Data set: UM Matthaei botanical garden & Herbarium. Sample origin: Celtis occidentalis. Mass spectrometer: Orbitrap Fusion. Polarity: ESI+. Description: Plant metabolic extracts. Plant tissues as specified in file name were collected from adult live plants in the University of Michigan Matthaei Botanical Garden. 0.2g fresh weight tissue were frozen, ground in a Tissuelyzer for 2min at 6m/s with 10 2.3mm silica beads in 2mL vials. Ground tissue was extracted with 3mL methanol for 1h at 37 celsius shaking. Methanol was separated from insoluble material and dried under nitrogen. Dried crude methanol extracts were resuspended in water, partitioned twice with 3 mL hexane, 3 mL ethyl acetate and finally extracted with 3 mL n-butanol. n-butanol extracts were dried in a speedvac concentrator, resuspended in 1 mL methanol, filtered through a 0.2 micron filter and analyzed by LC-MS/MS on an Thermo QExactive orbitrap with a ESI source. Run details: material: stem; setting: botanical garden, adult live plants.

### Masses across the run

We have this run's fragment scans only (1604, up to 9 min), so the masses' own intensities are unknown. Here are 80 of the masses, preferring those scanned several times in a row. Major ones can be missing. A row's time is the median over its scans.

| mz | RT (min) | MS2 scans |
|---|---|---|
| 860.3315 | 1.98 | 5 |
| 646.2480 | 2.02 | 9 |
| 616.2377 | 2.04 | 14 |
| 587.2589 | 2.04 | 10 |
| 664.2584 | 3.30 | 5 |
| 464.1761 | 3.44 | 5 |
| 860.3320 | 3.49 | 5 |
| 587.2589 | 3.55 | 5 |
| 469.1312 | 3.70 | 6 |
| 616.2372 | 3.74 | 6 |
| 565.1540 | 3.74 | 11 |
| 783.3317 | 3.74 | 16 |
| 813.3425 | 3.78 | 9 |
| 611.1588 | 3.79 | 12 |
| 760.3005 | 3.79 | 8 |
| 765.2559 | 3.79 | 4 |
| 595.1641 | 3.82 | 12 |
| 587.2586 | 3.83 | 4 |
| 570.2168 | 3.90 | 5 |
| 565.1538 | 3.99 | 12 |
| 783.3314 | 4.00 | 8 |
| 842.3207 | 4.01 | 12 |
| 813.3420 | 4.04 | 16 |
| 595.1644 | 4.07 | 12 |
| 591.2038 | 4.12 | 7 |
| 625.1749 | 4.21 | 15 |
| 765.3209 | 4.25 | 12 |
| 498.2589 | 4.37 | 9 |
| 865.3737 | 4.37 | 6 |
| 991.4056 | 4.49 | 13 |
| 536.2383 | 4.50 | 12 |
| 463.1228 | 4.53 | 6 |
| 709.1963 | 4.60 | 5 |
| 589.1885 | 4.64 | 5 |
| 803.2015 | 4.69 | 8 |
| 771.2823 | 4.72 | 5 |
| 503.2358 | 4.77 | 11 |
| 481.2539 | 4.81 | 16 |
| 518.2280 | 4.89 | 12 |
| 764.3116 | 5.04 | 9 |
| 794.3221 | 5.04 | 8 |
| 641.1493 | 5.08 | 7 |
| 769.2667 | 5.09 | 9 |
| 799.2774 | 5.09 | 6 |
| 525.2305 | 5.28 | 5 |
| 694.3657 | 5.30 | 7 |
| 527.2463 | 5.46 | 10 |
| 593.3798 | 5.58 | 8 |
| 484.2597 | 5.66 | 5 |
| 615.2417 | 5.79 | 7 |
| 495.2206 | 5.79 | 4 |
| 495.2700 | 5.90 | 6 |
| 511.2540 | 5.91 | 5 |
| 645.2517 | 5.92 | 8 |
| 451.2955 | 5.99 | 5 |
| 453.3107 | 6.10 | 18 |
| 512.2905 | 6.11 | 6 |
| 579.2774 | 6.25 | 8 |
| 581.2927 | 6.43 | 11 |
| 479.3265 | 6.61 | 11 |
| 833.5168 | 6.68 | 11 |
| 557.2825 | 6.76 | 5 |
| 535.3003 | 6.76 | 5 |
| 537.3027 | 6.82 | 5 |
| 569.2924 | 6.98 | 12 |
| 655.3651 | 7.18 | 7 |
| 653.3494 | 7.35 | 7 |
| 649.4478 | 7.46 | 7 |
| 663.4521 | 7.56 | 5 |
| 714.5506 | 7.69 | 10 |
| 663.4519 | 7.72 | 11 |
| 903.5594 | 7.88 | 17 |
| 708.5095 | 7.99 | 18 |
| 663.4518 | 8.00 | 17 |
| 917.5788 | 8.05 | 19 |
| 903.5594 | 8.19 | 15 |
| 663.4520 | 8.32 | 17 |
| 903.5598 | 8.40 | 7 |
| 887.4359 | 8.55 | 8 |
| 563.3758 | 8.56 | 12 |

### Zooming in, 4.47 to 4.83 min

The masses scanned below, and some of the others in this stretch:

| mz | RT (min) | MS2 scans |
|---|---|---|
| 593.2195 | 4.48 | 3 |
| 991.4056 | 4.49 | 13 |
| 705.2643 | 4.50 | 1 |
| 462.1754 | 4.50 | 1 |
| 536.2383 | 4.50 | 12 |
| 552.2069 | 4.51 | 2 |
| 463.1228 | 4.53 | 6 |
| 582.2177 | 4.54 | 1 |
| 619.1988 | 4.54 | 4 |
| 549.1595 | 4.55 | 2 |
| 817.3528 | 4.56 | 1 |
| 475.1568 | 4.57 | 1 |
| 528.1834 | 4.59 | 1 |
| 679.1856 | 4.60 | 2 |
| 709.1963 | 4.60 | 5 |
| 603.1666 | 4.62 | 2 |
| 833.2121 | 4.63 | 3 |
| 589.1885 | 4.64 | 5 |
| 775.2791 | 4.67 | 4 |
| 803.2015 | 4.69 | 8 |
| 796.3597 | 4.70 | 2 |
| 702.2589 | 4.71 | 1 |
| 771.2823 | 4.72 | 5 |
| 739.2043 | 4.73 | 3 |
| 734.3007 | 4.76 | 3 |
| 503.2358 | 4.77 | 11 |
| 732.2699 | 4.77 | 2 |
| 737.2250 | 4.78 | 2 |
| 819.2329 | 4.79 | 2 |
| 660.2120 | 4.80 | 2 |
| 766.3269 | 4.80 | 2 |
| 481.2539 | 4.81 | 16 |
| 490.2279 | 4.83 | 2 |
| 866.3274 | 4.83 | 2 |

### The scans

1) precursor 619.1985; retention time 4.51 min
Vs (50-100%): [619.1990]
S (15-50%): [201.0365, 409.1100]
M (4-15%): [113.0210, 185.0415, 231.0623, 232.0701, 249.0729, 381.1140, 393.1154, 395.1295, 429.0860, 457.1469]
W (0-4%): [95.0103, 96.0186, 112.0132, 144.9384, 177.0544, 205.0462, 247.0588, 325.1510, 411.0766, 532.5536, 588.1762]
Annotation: Ion C28H36NaO14+, likely [M+Na]+ of C28H36O14; structure open. Estimated probability 0.96.
Peak formulas, by exact mass:
  m/z 619.1990 C28H36NaO14+ precursor
  m/z 457.1469 C22H26NaO9+
  m/z 409.1100 C17H22NaO10+
  m/z 393.1154 C17H22NaO9+
  m/z 381.1140 C16H22NaO9+
  m/z 325.1510 C13H25O9+
  m/z 249.0729 C11H14NaO5+
  m/z 247.0588 C11H12NaO5+
  m/z 232.0701 C11H13NaO4+•
  m/z 231.0623 C11H12NaO4+
  m/z 201.0365 C6H10NaO6+
  m/z 185.0415 C6H10NaO5+
  m/z 177.0544 C10H9O3+
  m/z 113.0210 C3H6NaO3+
  m/z 95.0103 C3H4NaO2+

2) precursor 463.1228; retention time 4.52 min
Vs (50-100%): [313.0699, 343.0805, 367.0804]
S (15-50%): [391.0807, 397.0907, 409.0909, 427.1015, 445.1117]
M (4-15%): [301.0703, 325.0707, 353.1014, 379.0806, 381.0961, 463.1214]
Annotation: The ion is C22H23O11+. Estimated probability 1.00. Class: Flavonoids.
Peak formulas, by exact mass:
  m/z 463.1214 C22H23O11+ precursor
  m/z 445.1117 C22H21O10+
  m/z 427.1015 C22H19O9+
  m/z 409.0909 C22H17O8+
  m/z 397.0907 C21H17O8+
  m/z 391.0807 C22H15O7+
  m/z 381.0961 C21H17O7+
  m/z 379.0806 C21H15O7+
  m/z 367.0804 C20H15O7+
  m/z 353.1014 C20H17O6+
  m/z 343.0805 C18H15O7+
  m/z 325.0707 C18H13O6+
  m/z 313.0699 C17H13O6+
  m/z 301.0703 C16H13O6+

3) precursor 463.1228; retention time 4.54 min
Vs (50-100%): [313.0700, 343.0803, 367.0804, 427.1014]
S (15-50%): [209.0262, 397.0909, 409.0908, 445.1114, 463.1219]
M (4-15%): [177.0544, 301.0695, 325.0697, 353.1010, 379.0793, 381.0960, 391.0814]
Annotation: The ion is C22H23O11+. Estimated probability 1.00. Class: Flavonoids.
Peak formulas, by exact mass:
  m/z 463.1219 C22H23O11+ precursor
  m/z 445.1114 C22H21O10+
  m/z 427.1014 C22H19O9+
  m/z 409.0908 C22H17O8+
  m/z 397.0909 C21H17O8+
  m/z 391.0814 C22H15O7+
  m/z 381.0960 C21H17O7+
  m/z 367.0804 C20H15O7+
  m/z 353.1010 C20H17O6+
  m/z 343.0803 C18H15O7+
  m/z 325.0697 C18H13O6+
  m/z 313.0700 C17H13O6+
  m/z 301.0695 C16H13O6+
  m/z 177.0544 C10H9O3+

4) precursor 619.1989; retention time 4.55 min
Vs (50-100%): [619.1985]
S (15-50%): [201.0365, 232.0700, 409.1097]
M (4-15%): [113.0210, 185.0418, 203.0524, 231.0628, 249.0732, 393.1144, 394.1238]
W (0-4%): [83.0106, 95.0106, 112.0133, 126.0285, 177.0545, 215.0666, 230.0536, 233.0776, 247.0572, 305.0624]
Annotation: Ion C28H36NaO14+, likely [M+Na]+ of C28H36O14; structure open. Estimated probability 0.97.
Peak formulas, by exact mass:
  m/z 619.1985 C28H36NaO14+ precursor
  m/z 409.1097 C17H22NaO10+
  m/z 394.1238 C17H23NaO9+•
  m/z 393.1144 C17H22NaO9+
  m/z 305.0624 C13H14NaO7+
  m/z 249.0732 C11H14NaO5+
  m/z 247.0572 C11H12NaO5+
  m/z 233.0776 C11H14NaO4+
  m/z 232.0700 C11H13NaO4+•
  m/z 231.0628 C11H12NaO4+
  m/z 203.0524 C6H12NaO6+
  m/z 201.0365 C6H10NaO6+
  m/z 185.0418 C6H10NaO5+
  m/z 177.0545 C10H9O3+
  m/z 113.0210 C3H6NaO3+
  m/z 95.0106 C3H4NaO2+
  m/z 83.0106 C2H4NaO2+

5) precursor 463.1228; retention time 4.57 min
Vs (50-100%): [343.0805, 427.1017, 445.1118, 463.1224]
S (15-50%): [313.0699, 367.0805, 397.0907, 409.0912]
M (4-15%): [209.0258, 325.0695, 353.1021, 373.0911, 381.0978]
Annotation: The ion is C22H23O11+. Estimated probability 1.00.
Peak formulas, by exact mass:
  m/z 463.1224 C22H23O11+ precursor
  m/z 445.1118 C22H21O10+
  m/z 427.1017 C22H19O9+
  m/z 409.0912 C22H17O8+
  m/z 397.0907 C21H17O8+
  m/z 381.0978 C21H17O7+
  m/z 373.0911 C19H17O8+
  m/z 367.0805 C20H15O7+
  m/z 353.1021 C20H17O6+
  m/z 343.0805 C18H15O7+
  m/z 325.0695 C18H13O6+
  m/z 313.0699 C17H13O6+

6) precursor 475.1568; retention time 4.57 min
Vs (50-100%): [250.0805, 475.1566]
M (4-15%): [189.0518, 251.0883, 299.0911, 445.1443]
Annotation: Ion C22H28NaO10+, likely [M+Na]+ of C22H28O10; structure open. Estimated probability 0.87.
Peak formulas, by exact mass:
  m/z 475.1566 C22H28NaO10+ precursor
  m/z 299.0911 C17H15O5+
  m/z 251.0883 C11H16NaO5+
  m/z 250.0805 C11H15NaO5+•
  m/z 189.0518 C9H10NaO3+

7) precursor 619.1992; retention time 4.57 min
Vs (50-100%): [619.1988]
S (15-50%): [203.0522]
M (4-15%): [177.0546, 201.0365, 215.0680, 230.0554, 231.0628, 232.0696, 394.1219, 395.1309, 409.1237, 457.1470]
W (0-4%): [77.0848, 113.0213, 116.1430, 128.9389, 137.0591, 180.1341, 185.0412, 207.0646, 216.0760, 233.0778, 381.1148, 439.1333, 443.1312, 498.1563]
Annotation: Ion C28H36NaO14+, likely [M+Na]+ of C28H36O14; structure open. Estimated probability 0.99.
Peak formulas, by exact mass:
  m/z 619.1988 C28H36NaO14+ precursor
  m/z 457.1470 C22H26NaO9+
  m/z 443.1312 C21H24NaO9+
  m/z 395.1309 C17H24NaO9+
  m/z 394.1219 C17H23NaO9+•
  m/z 381.1148 C16H22NaO9+
  m/z 233.0778 C11H14NaO4+
  m/z 231.0628 C11H12NaO4+
  m/z 230.0554 C11H11NaO4+•
  m/z 215.0680 C11H12NaO3+
  m/z 207.0646 C11H11O4+
  m/z 203.0522 C6H12NaO6+
  m/z 201.0365 C6H10NaO6+
  m/z 177.0546 C10H9O3+
  m/z 137.0591 C8H9O2+
  m/z 113.0213 C3H6NaO3+

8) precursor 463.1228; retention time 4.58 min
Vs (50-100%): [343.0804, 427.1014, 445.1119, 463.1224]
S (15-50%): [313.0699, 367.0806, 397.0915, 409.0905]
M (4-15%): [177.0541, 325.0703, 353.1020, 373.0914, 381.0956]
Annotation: The ion is C22H23O11+. Estimated probability 1.00.
Peak formulas, by exact mass:
  m/z 463.1224 C22H23O11+ precursor
  m/z 445.1119 C22H21O10+
  m/z 427.1014 C22H19O9+
  m/z 409.0905 C22H17O8+
  m/z 397.0915 C21H17O8+
  m/z 381.0956 C21H17O7+
  m/z 373.0914 C19H17O8+
  m/z 367.0806 C20H15O7+
  m/z 353.1020 C20H17O6+
  m/z 343.0804 C18H15O7+
  m/z 325.0703 C18H13O6+
  m/z 313.0699 C17H13O6+
  m/z 177.0541 C10H9O3+

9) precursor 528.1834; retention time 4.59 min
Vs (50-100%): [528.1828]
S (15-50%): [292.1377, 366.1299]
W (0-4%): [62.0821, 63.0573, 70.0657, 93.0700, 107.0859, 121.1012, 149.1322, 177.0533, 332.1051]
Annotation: Precursor loses C6H10O5 to 366.1299. By mass alone: 149.1322 C11H17+, 121.1012 C9H13+, 107.0859 C8H11+, 93.0700 C7H9+, 70.0657 C4H8N+. Candidate ion formulas, none certain: C25H31NNaO10+ 0.41.

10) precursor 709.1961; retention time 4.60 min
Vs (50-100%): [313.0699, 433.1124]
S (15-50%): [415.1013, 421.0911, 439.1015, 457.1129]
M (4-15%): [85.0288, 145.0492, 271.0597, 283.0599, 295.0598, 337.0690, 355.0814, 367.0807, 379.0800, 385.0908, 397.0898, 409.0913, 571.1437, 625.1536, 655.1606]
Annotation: Ion formula probably C32H37O18+. Estimated probability 0.54.
Peak formulas, by exact mass:
  m/z 625.1536 C31H29O14+
  m/z 571.1437 C28H27O13+
  m/z 457.1129 C23H21O10+
  m/z 439.1015 C23H19O9+
  m/z 433.1124 C21H21O10+
  m/z 421.0911 C23H17O8+
  m/z 415.1013 C21H19O9+
  m/z 409.0913 C22H17O8+
  m/z 385.0908 C20H17O8+
  m/z 379.0800 C21H15O7+
  m/z 367.0807 C20H15O7+
  m/z 355.0814 C19H15O7+
  m/z 313.0699 C17H13O6+
  m/z 295.0598 C17H11O5+
  m/z 283.0599 C16H11O5+
  m/z 271.0597 C15H11O5+
  m/z 145.0492 C6H9O4+
  m/z 85.0288 C4H5O2+

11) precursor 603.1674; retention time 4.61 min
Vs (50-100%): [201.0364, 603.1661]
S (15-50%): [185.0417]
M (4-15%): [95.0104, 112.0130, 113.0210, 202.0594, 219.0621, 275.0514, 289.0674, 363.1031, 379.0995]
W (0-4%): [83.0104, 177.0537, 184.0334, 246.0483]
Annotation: Ion C27H32NaO14+, likely [M+Na]+ of C27H32O14; structure open. Estimated probability 0.80.
Peak formulas, by exact mass:
  m/z 603.1661 C27H32NaO14+ precursor
  m/z 379.0995 C16H20NaO9+
  m/z 289.0674 C13H14NaO6+
  m/z 219.0621 C10H12NaO4+
  m/z 201.0364 C6H10NaO6+
  m/z 185.0417 C6H10NaO5+
  m/z 113.0210 C3H6NaO3+
  m/z 95.0104 C3H4NaO2+
  m/z 83.0104 C2H4NaO2+

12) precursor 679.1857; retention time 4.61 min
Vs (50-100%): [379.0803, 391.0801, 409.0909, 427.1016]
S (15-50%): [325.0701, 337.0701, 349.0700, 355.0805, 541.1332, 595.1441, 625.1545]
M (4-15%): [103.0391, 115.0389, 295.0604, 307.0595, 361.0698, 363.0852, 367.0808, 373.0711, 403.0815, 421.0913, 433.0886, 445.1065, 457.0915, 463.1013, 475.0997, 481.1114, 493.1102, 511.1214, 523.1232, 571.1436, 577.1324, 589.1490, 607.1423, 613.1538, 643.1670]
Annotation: Ion C31H35O17+, likely [M+H]+ of C31H34O17; structure open. Estimated probability 0.99.
Peak formulas, by exact mass:
  m/z 643.1670 C31H31O15+
  m/z 625.1545 C31H29O14+
  m/z 613.1538 C30H29O14+
  m/z 607.1423 C31H27O13+
  m/z 595.1441 C30H27O13+
  m/z 577.1324 C30H25O12+
  m/z 571.1436 C28H27O13+
  m/z 541.1332 C27H25O12+
  m/z 511.1214 C26H23O11+
  m/z 481.1114 C25H21O10+
  m/z 427.1016 C22H19O9+
  m/z 421.0913 C23H17O8+
  m/z 409.0909 C22H17O8+
  m/z 391.0801 C22H15O7+
  m/z 379.0803 C21H15O7+
  m/z 373.0711 C22H13O6+
  m/z 367.0808 C20H15O7+
  m/z 363.0852 C21H15O6+
  m/z 361.0698 C21H13O6+
  m/z 355.0805 C19H15O7+
  m/z 349.0700 C20H13O6+
  m/z 337.0701 C19H13O6+
  m/z 325.0701 C18H13O6+
  m/z 307.0595 C18H11O5+
  m/z 295.0604 C17H11O5+
  m/z 115.0389 C5H7O3+
  m/z 103.0391 C4H7O3+

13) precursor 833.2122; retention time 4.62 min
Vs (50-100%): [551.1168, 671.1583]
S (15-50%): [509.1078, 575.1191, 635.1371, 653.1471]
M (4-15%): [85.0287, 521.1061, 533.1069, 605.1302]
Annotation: Precursor loses C6H10O5 to 671.1583, C6H12O6 to 653.1471, C12H20O10 to 509.1078. By mass alone: 85.0287 C4H5O2+.

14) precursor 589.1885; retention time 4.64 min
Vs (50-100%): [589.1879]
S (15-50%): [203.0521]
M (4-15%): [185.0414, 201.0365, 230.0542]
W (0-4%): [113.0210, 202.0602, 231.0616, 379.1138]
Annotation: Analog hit: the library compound | COc1ccc(C(OC2OC(CO)C(O)C(O)C2O)C(CO)Oc2ccc(C=CCO)cc2OC)cc1O | [M+Na]+ | delta +27.9949 | +CO. Likely C27H34O13, observed as [M+Na]+. Treat the relationship as a lead only.
Peak formulas, by exact mass:
  m/z 589.1879 C27H34NaO13+ precursor
  m/z 379.1138 C20H20NaO6+
  m/z 230.0542 C11H11NaO4+•
  m/z 203.0521 C6H12NaO6+
  m/z 201.0365 C6H10NaO6+
  m/z 185.0414 C6H10NaO5+
  m/z 113.0210 C3H6NaO3+

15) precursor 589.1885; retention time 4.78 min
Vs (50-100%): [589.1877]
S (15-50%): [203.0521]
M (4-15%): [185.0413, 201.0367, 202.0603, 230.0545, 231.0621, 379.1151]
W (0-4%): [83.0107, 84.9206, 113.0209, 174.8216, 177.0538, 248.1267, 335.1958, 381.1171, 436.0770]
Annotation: Ion C27H34NaO13+, likely [M+Na]+ of C27H34O13; structure open. Estimated probability 0.92.
Peak formulas, by exact mass:
  m/z 589.1877 C27H34NaO13+ precursor
  m/z 379.1151 C20H20NaO6+
  m/z 231.0621 C11H12NaO4+
  m/z 230.0545 C11H11NaO4+•
  m/z 203.0521 C6H12NaO6+
  m/z 202.0603 C10H11NaO3+•
  m/z 201.0367 C6H10NaO6+
  m/z 185.0413 C6H10NaO5+
  m/z 177.0538 C10H9O3+
  m/z 113.0209 C3H6NaO3+
  m/z 83.0107 C2H4NaO2+

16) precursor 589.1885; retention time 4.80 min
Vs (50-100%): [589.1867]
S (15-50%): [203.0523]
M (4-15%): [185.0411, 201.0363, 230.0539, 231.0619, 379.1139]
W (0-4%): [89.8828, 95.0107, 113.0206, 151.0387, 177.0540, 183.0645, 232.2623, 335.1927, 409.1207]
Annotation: Ion C27H34NaO13+, likely [M+Na]+ of C27H34O13; structure open. Estimated probability 0.91.
Peak formulas, by exact mass:
  m/z 589.1867 C27H34NaO13+ precursor
  m/z 379.1139 C20H20NaO6+
  m/z 231.0619 C11H12NaO4+
  m/z 203.0523 C6H12NaO6+
  m/z 201.0363 C6H10NaO6+
  m/z 183.0645 C9H11O4+
  m/z 177.0540 C10H9O3+
  m/z 151.0387 C8H7O3+
  m/z 113.0206 C3H6NaO3+
  m/z 95.0107 C3H4NaO2+

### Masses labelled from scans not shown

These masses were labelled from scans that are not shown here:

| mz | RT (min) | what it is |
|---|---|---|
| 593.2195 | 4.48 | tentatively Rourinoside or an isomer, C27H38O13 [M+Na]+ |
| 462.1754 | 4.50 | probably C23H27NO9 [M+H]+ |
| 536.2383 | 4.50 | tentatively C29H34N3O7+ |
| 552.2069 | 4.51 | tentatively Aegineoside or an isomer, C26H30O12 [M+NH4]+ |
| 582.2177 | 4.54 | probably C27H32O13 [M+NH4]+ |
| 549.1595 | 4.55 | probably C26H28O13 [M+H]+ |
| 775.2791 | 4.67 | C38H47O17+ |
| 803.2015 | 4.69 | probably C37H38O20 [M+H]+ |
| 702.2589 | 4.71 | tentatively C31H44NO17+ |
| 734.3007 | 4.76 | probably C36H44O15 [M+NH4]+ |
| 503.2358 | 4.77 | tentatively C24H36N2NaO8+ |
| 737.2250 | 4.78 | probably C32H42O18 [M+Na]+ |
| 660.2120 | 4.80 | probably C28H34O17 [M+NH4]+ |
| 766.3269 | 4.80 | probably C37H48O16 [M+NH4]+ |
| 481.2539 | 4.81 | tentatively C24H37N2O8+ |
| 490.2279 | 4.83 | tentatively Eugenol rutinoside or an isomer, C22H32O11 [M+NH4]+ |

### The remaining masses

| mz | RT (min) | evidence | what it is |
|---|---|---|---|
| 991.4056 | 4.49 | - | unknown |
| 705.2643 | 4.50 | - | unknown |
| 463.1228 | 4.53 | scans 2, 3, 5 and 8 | C22H23O11+ |
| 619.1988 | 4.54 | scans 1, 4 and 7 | probably C28H36O14 [M+Na]+ |
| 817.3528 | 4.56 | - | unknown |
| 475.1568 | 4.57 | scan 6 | probably C22H28O10 [M+Na]+ |
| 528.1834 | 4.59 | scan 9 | unknown |
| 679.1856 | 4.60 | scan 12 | probably C31H34O17 [M+H]+ |
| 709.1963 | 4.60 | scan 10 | tentatively C32H37O18+ |
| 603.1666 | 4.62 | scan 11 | probably C27H32O14 [M+Na]+ |
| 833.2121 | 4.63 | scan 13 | unknown |
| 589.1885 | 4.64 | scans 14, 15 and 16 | probably C27H34O13 [M+Na]+ |
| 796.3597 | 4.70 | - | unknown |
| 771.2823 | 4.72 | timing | probably [M+Na]+ of the molecule that gives 766.3269 (C37H48O16) |
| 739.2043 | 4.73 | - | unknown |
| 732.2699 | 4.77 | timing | probably [M+NH4]+ of the molecule that gives 737.2250 (C32H42O18) |
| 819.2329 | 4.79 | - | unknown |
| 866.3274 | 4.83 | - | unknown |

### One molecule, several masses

- At 4.78 min, 2 masses probably come from one molecule, C32H42O18: 737.2250 [M+Na]+ and 732.2699 [M+NH4]+.
- At 4.80 min, 2 masses probably come from one molecule, C37H48O16: 766.3269 [M+NH4]+ and 771.2823 [M+Na]+.